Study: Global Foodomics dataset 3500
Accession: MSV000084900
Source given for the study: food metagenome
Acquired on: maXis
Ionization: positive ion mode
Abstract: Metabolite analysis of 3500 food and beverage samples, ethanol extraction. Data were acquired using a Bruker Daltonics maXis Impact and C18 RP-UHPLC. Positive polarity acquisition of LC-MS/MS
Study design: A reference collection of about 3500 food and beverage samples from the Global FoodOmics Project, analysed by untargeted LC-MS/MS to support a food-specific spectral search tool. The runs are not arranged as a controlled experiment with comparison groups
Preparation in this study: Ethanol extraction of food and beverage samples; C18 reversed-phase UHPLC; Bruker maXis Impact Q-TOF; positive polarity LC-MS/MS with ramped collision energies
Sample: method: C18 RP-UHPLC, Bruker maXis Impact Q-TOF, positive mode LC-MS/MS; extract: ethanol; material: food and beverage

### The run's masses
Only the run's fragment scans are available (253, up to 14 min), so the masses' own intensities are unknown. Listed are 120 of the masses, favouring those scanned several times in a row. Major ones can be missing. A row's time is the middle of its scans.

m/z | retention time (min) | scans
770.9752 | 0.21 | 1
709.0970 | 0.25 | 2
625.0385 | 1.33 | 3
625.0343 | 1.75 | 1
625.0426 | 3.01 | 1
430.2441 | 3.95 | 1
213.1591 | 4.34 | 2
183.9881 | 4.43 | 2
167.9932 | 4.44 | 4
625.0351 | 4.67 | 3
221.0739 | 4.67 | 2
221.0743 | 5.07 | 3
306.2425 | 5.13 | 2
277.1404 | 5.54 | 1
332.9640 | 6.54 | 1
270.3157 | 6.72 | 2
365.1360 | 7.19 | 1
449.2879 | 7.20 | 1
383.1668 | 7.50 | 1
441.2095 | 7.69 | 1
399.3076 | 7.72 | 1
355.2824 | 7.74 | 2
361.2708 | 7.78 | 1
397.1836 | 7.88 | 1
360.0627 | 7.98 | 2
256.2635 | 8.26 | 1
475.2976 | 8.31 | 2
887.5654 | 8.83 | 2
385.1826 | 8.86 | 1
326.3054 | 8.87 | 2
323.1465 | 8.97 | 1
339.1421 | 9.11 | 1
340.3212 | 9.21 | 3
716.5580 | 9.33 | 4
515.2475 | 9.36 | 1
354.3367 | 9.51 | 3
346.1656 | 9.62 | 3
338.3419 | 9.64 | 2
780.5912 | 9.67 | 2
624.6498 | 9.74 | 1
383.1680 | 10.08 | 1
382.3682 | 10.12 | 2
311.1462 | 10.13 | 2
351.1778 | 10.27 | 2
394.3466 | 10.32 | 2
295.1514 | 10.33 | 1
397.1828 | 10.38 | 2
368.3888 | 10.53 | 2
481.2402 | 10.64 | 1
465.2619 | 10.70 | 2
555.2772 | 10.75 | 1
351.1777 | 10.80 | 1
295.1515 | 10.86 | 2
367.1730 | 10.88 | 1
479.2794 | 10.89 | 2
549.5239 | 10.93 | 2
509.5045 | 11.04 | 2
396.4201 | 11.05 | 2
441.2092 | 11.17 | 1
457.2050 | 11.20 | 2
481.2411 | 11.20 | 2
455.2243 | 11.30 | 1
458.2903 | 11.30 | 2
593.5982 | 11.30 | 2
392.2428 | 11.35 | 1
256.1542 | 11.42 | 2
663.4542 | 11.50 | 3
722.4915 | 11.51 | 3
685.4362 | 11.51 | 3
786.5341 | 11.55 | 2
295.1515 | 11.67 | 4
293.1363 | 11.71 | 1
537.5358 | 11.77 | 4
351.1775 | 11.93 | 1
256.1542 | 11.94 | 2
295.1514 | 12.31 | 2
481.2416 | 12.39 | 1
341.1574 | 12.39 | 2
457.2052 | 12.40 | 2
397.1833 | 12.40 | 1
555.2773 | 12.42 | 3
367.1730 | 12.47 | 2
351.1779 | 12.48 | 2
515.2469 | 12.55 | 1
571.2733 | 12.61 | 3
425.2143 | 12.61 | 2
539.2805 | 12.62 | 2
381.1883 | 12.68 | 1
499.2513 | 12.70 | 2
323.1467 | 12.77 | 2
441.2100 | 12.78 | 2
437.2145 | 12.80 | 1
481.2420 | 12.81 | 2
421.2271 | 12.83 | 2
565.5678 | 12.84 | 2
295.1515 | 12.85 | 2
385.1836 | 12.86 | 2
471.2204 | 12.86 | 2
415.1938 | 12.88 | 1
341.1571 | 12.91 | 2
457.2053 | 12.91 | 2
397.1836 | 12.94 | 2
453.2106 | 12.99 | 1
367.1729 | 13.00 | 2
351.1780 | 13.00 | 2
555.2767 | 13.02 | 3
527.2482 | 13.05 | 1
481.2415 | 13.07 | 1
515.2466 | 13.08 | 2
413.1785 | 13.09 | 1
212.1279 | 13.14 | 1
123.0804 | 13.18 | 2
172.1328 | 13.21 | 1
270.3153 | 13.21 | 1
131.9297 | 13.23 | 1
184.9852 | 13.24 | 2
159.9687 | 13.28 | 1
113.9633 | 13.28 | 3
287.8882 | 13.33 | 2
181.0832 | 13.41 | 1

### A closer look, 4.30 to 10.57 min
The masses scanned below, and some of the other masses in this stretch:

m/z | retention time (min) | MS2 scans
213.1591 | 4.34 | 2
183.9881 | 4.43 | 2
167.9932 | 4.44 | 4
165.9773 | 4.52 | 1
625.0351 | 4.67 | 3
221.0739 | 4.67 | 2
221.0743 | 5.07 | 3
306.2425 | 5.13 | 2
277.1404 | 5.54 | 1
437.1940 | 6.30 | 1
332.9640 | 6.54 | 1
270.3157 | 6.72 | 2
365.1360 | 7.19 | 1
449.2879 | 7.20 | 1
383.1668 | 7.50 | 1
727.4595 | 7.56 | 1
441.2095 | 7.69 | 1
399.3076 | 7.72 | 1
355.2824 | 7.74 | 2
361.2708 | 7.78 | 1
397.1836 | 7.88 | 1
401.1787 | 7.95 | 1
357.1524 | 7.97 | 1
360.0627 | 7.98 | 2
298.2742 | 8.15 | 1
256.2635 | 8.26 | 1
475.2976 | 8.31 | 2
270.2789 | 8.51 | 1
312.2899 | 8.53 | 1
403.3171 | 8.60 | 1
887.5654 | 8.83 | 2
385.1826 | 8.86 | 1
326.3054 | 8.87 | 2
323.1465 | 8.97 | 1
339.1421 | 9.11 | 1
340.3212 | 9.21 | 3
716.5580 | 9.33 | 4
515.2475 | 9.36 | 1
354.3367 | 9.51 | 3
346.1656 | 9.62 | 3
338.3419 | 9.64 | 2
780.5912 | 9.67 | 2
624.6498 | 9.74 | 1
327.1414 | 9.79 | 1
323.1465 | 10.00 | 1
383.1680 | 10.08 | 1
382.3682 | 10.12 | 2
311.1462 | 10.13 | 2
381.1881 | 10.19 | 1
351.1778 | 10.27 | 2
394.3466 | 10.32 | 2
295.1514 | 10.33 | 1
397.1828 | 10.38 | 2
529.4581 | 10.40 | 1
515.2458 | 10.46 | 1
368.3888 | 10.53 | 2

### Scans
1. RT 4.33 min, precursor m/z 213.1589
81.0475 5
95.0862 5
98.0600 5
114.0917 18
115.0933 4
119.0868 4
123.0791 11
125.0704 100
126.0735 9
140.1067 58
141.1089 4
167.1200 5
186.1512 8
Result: Peaks explained: 140.1067 C8H14NO+, 125.0704 C6H9N2O+, 114.0917 C6H12NO+, 98.0600 C5H8NO+, 95.0862 C7H11+. Tentative composition C11H21N2O2+. Confidence 0.58.

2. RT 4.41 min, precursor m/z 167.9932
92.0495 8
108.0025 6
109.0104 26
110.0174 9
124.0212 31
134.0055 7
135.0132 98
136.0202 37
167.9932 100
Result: Fragment formulas: 134.0055 C7H4NS+, 124.0212 C6H6NS+, 109.0104 C6H5S+, 92.0495 C6H6N+. Neutral formula C7H5NS2 ([M+H]+); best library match 2-Mercaptobenzothiazole, SMILES S=c1[nH]c2ccccc2s1. Class: Organoheterocyclic compounds > Benzothiazoles.

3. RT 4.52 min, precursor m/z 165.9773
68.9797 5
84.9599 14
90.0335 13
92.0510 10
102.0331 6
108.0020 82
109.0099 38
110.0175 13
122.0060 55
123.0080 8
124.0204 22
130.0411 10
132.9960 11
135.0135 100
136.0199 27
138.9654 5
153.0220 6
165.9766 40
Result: Tentative composition C7H4NS2+. This ion alone may not settle the call. Some main peaks are unassigned, so the spectrum may be mixed.

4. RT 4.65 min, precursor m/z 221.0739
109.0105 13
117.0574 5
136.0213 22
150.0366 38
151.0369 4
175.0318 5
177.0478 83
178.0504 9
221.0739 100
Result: Fragments: 177.0478 C9H9N2S+, 150.0366 C8H8NS+, 136.0213 C7H6NS+. Neutral formula C11H12N2OS ([M+H]+); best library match 2-(4-Morpholinyl)benzothiazole, SMILES c1ccc2sc(N3CCOCC3)nc2c1. Belongs to Benzothiazoles.

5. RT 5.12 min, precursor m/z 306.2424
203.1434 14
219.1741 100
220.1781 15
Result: The ion is C19H32NO2+. Confidence 1.00. Likely class: Benzene and substituted derivatives.

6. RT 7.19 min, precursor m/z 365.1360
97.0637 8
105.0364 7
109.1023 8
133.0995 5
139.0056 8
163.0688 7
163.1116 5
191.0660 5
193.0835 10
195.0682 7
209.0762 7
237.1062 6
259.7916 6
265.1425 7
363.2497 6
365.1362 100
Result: Tentative composition C20H22NaO5+. This ion alone may not settle the call.

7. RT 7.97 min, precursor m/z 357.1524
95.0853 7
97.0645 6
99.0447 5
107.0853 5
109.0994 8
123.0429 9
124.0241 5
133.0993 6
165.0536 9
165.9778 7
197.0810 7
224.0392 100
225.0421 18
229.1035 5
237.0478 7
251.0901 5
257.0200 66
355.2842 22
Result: Low-mass fragments fit 99.0447 C5H7O2+, 95.0853 C7H11+. No confident formula. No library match.

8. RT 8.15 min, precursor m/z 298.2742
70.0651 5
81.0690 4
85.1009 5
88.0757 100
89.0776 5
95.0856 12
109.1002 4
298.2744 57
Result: Fragment formulas: 95.0856 C7H11+, 88.0757 C4H10NO+. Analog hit: Val-C14:0 | CCCCCCCCCCCCCC(=O)NC(C(=O)O)C(C)C | [M+H]+ | delta -30.0106 | -CH2O. Ion C18H36NO2+, neutral C18H35NO2. The formula is firmer than the structure.

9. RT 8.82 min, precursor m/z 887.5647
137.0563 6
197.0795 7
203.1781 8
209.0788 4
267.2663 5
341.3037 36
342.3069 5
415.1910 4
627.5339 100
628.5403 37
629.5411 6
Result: Peaks explained: 627.5339 C41H71O4+, 341.3037 C21H41O3+. C47H84O13P+; most likely C47H83O13P as [M+H]+. No structure assigned. Confidence 0.94. Likely class: Glycerophospholipids.

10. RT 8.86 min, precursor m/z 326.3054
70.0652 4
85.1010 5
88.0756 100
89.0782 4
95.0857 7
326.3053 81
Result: Fragments: 95.0857 C7H11+, 88.0756 C4H10NO+, 85.1010 C6H13+, 70.0652 C4H8N+. The ion is C20H40NO2+. Confidence 1.00.

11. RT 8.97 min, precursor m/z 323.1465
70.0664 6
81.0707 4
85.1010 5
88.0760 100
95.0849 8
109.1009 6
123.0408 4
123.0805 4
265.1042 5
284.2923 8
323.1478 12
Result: Tentative composition C15H24NaO6+. This spectrum alone may not be enough to confirm it. Some main peaks are unassigned, so the spectrum may be mixed.

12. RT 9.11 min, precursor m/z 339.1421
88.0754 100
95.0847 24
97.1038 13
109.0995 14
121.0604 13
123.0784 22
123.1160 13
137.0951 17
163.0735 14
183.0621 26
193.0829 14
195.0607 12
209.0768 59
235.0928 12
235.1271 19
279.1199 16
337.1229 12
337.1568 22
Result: Neutral losses: C2H4O2 to 279.1199. Low-mass fragments fit 123.1160 C9H15+, 95.0847 C7H11+, 88.0754 C4H10NO+. No confident formula. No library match.

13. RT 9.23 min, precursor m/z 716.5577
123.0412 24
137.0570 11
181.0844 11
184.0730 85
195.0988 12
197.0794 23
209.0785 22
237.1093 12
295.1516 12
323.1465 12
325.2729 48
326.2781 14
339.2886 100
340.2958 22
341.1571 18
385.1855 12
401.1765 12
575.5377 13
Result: Assigned product ions: 575.5377 C38H71O3+, 339.2886 C21H39O3+, 325.2729 C20H37O3+, 184.0730 C5H15NO4P+. The ion is C40H79NO7P+. Confidence 0.98. Likely class: Glycerophospholipids.

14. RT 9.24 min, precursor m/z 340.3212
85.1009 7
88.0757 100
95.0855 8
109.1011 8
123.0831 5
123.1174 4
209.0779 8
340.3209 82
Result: Fragment formulas: 109.1011 C8H13+, 95.0855 C7H11+, 88.0757 C4H10NO+, 85.1009 C6H13+. C21H42NO2+; most likely C21H41NO2 as [M+H]+. No structure assigned. Confidence 0.78.
Candidates for C21H41NO2 [M+H]+, with the chance of each:
  1-morpholin-4-ylheptadecan-1-one, CCCCCCCCCCCCCCCCC(=O)N1CCOCC1: 0.28
  something else: 0.72

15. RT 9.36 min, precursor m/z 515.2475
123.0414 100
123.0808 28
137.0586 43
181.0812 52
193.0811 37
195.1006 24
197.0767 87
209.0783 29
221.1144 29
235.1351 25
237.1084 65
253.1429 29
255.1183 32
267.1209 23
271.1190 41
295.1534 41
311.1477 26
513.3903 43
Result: Tentative composition C21H35N6O9+. This spectrum alone may not be enough to confirm it. Confidence 0.58.

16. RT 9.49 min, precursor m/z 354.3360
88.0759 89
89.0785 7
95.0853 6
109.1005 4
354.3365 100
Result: Peaks explained: 109.1005 C8H13+, 95.0853 C7H11+, 88.0759 C4H10NO+. C22H44NO2+; most likely C22H43NO2 as [M+H]+. No structure assigned. Confidence 0.87.
Candidates for C22H43NO2 [M+H]+, with the chance of each:
  1-morpholin-4-yloctadecan-1-one, CCCCCCCCCCCCCCCCCC(=O)N1CCOCC1: 0.27
  something else: 0.73

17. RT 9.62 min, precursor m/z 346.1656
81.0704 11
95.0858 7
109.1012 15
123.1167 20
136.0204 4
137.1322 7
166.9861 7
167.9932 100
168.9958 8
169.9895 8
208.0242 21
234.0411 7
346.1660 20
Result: Tentative composition C19H24NO5+. This spectrum alone may not be enough to confirm it. Confidence 0.76.

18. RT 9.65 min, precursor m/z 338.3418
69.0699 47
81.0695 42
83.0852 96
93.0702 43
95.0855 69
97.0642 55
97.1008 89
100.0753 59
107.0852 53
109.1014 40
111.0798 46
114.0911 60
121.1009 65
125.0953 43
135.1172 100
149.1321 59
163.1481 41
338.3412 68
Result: Fragment formulas: 135.1172 C10H15+, 97.1008 C7H13+, 95.0855 C7H11+, 83.0852 C6H11+. C22H44NO+; most likely C22H43NO as [M+H]+. No structure assigned. Confidence 0.96. Likely class: Fatty Acyls.

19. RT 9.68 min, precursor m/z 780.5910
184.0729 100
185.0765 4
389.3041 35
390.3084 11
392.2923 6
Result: Peaks explained: 389.3041 C25H41O3+, 184.0729 C5H15NO4P+. The ion is C45H83NO7P+. Confidence 0.99. Likely class: Glycerophospholipids.

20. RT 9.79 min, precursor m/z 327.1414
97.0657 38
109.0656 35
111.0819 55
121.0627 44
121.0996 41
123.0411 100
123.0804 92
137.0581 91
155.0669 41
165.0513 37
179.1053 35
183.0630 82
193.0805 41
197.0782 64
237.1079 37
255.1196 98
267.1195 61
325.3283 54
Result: Neutral losses: C2H4O2 to 267.1195. Tentative composition C14H24NaO7+. This spectrum alone may not be enough to confirm it. Confidence 0.73.

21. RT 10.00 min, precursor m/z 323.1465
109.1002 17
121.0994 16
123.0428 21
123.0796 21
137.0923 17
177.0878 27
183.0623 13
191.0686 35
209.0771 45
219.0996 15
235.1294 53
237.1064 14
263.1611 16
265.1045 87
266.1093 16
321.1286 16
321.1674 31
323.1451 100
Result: Neutral losses: C6H10O4 to 177.0878. Tentative composition C15H24NaO6+. A better scan would help confirm this. Confidence 0.72.

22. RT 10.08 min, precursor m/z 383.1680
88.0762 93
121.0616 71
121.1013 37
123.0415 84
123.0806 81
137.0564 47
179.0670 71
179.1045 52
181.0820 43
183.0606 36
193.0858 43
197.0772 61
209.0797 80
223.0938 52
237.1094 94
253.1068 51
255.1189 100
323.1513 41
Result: Fragments: 255.1189 C11H20NaO5+, 253.1068 C13H17O5+, 179.1045 C9H16NaO2+. Tentative composition C17H28NaO8+. Confidence 0.69.

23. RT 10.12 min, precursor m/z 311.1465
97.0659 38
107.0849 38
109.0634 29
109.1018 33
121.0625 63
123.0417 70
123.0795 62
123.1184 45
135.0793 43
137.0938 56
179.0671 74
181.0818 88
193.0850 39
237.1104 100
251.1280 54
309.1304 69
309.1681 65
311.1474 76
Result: Fragments: 251.1280 C14H19O4+, 137.0938 C7H14NaO+, 109.1018 C8H13+, 107.0849 C8H11+. Tentative composition C14H24NaO6+. Confidence 0.72.

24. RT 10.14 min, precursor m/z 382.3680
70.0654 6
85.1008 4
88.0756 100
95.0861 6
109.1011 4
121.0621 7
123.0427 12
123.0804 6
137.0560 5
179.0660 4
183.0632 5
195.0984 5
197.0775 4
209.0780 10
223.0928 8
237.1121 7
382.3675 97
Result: Tentative composition C24H48NO2+. A better scan would help confirm this. Confidence 0.76.

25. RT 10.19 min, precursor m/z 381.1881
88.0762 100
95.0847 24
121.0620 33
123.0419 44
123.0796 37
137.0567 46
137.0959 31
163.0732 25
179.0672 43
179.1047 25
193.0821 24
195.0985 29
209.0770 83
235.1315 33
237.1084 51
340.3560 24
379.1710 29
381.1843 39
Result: Tentative composition C18H30NaO7+. This spectrum alone may not be enough to confirm it. Confidence 0.57.

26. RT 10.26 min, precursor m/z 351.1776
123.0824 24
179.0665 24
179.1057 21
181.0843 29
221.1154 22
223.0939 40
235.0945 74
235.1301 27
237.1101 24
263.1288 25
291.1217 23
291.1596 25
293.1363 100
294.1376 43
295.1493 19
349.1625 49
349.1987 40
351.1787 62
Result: No confident formula. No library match.

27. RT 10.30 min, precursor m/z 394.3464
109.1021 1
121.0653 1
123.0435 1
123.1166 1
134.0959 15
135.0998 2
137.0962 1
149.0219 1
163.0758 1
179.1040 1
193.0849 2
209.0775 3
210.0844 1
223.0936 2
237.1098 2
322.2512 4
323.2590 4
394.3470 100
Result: Peaks explained: 322.2512 C23H32N+, 134.0959 C9H12N+, 123.1166 C9H15+, 109.1021 C8H13+. Tentatively DODPA, CC(C)(C)CC(C)(C)c1ccc(Nc2ccc(C(C)(C)CC(C)(C)C)cc2)cc1 (C28H43N, [M+H]+). Confidence 0.66. Likely class: Benzene and substituted derivatives.
Candidates for C28H43N [M+H]+, with the chance of each:
  DODPA, CC(C)(C)CC(C)(C)c1ccc(Nc2ccc(C(C)(C)CC(C)(C)C)cc2)cc1: 0.66
  CCCCCC(C)(C)c1ccc(Nc2ccc(C(C)(C)CCCCC)cc2)cc1: 0.05
  something else: 0.29

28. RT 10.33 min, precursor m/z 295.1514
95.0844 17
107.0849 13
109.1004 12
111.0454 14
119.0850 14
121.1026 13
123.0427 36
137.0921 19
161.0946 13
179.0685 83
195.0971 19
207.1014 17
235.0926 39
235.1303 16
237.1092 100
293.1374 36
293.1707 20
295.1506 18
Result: Low-mass fragments fit 119.0850 C9H11+, 109.1004 C8H13+, 107.0849 C8H11+. No confident formula. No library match.

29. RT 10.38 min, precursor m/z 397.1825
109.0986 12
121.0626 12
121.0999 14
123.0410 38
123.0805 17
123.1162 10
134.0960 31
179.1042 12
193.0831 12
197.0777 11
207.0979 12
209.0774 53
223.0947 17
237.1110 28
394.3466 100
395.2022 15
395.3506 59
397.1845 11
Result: C18H30NaO8+; most likely C18H30O8 as [M+Na]+. No structure assigned. A better scan would help confirm this. Confidence 0.77.

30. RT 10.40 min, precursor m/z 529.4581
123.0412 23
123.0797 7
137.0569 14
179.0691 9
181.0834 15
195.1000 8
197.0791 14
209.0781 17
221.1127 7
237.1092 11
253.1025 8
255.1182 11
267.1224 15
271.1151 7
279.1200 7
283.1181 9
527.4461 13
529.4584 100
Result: No confident formula. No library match.

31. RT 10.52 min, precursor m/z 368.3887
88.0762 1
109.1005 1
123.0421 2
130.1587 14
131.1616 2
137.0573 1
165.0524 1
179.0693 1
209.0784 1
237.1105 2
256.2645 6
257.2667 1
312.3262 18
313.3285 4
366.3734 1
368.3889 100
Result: Fragment formulas: 312.3262 C20H42NO+, 130.1587 C8H20N+. C24H50NO+; most likely C24H49NO as [M+H]+. No structure assigned. Confidence 0.97. Likely class: Fatty Acyls.
Candidates for C24H49NO [M+H]+, with the chance of each:
  N,N-dibutylhexadecanamide, CCCCCCCCCCCCCCCC(=O)N(CCCC)CCCC: 0.29
  CCCCCCCCCCCCCCCC(=O)N(CC(C)C)CC(C)C (in silico): 0.10
  something else: 0.61

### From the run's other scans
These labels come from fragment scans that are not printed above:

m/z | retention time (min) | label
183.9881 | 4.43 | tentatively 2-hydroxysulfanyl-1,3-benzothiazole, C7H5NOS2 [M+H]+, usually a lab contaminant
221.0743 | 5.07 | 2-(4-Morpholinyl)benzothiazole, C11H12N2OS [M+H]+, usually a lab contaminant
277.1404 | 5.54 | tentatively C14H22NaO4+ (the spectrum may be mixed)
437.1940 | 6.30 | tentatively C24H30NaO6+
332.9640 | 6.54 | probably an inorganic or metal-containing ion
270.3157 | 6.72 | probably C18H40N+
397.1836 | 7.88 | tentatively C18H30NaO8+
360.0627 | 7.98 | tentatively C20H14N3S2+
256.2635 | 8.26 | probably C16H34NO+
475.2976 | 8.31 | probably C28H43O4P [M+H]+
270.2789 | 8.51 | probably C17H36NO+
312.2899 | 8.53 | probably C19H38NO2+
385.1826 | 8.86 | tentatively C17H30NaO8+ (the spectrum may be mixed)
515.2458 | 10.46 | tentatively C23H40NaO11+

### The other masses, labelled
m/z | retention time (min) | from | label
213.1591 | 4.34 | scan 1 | tentatively C11H21N2O2+
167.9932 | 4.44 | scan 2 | putatively 2-Mercaptobenzothiazole, C7H5NS2 [M+H]+, usually a lab contaminant
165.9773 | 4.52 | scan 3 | tentatively C7H4NS2+ (the spectrum may be mixed)
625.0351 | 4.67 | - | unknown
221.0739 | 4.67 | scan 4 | putatively 2-(4-Morpholinyl)benzothiazole, C11H12N2OS [M+H]+, usually a lab contaminant
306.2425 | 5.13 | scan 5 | C19H32NO2+
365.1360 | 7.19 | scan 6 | tentatively C20H22NaO5+
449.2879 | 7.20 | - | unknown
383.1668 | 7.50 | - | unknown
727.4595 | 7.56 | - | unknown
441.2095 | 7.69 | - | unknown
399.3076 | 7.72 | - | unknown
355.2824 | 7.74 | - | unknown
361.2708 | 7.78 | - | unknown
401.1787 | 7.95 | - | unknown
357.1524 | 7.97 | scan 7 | unknown
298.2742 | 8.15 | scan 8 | probably C18H35NO2 [M+H]+
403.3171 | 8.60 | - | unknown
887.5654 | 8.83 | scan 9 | probably C47H83O13P [M+H]+
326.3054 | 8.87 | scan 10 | C20H40NO2+
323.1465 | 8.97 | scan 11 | tentatively C15H24NaO6+ (the spectrum may be mixed)
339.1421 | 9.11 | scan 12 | unknown
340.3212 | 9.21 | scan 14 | probably C21H41NO2 [M+H]+
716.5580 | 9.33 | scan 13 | C40H79NO7P+
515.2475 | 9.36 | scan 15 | tentatively C21H35N6O9+
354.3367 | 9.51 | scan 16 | probably C22H43NO2 [M+H]+
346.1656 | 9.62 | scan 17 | tentatively C19H24NO5+
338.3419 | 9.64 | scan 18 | probably C22H43NO [M+H]+
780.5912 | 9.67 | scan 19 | C45H83NO7P+
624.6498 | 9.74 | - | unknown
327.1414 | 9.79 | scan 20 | tentatively C14H24NaO7+
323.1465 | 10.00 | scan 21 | tentatively C15H24NaO6+
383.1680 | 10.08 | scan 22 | tentatively C17H28NaO8+
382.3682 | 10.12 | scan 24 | tentatively C24H48NO2+
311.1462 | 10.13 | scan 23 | tentatively C14H24NaO6+
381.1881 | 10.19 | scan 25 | tentatively C18H30NaO7+
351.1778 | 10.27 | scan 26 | unknown
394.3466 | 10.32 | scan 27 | tentatively DODPA, C28H43N [M+H]+, usually a lab contaminant
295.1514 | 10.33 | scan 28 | unknown
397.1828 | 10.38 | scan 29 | probably C18H30O8 [M+Na]+
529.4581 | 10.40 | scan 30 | unknown
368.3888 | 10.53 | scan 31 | probably C24H49NO [M+H]+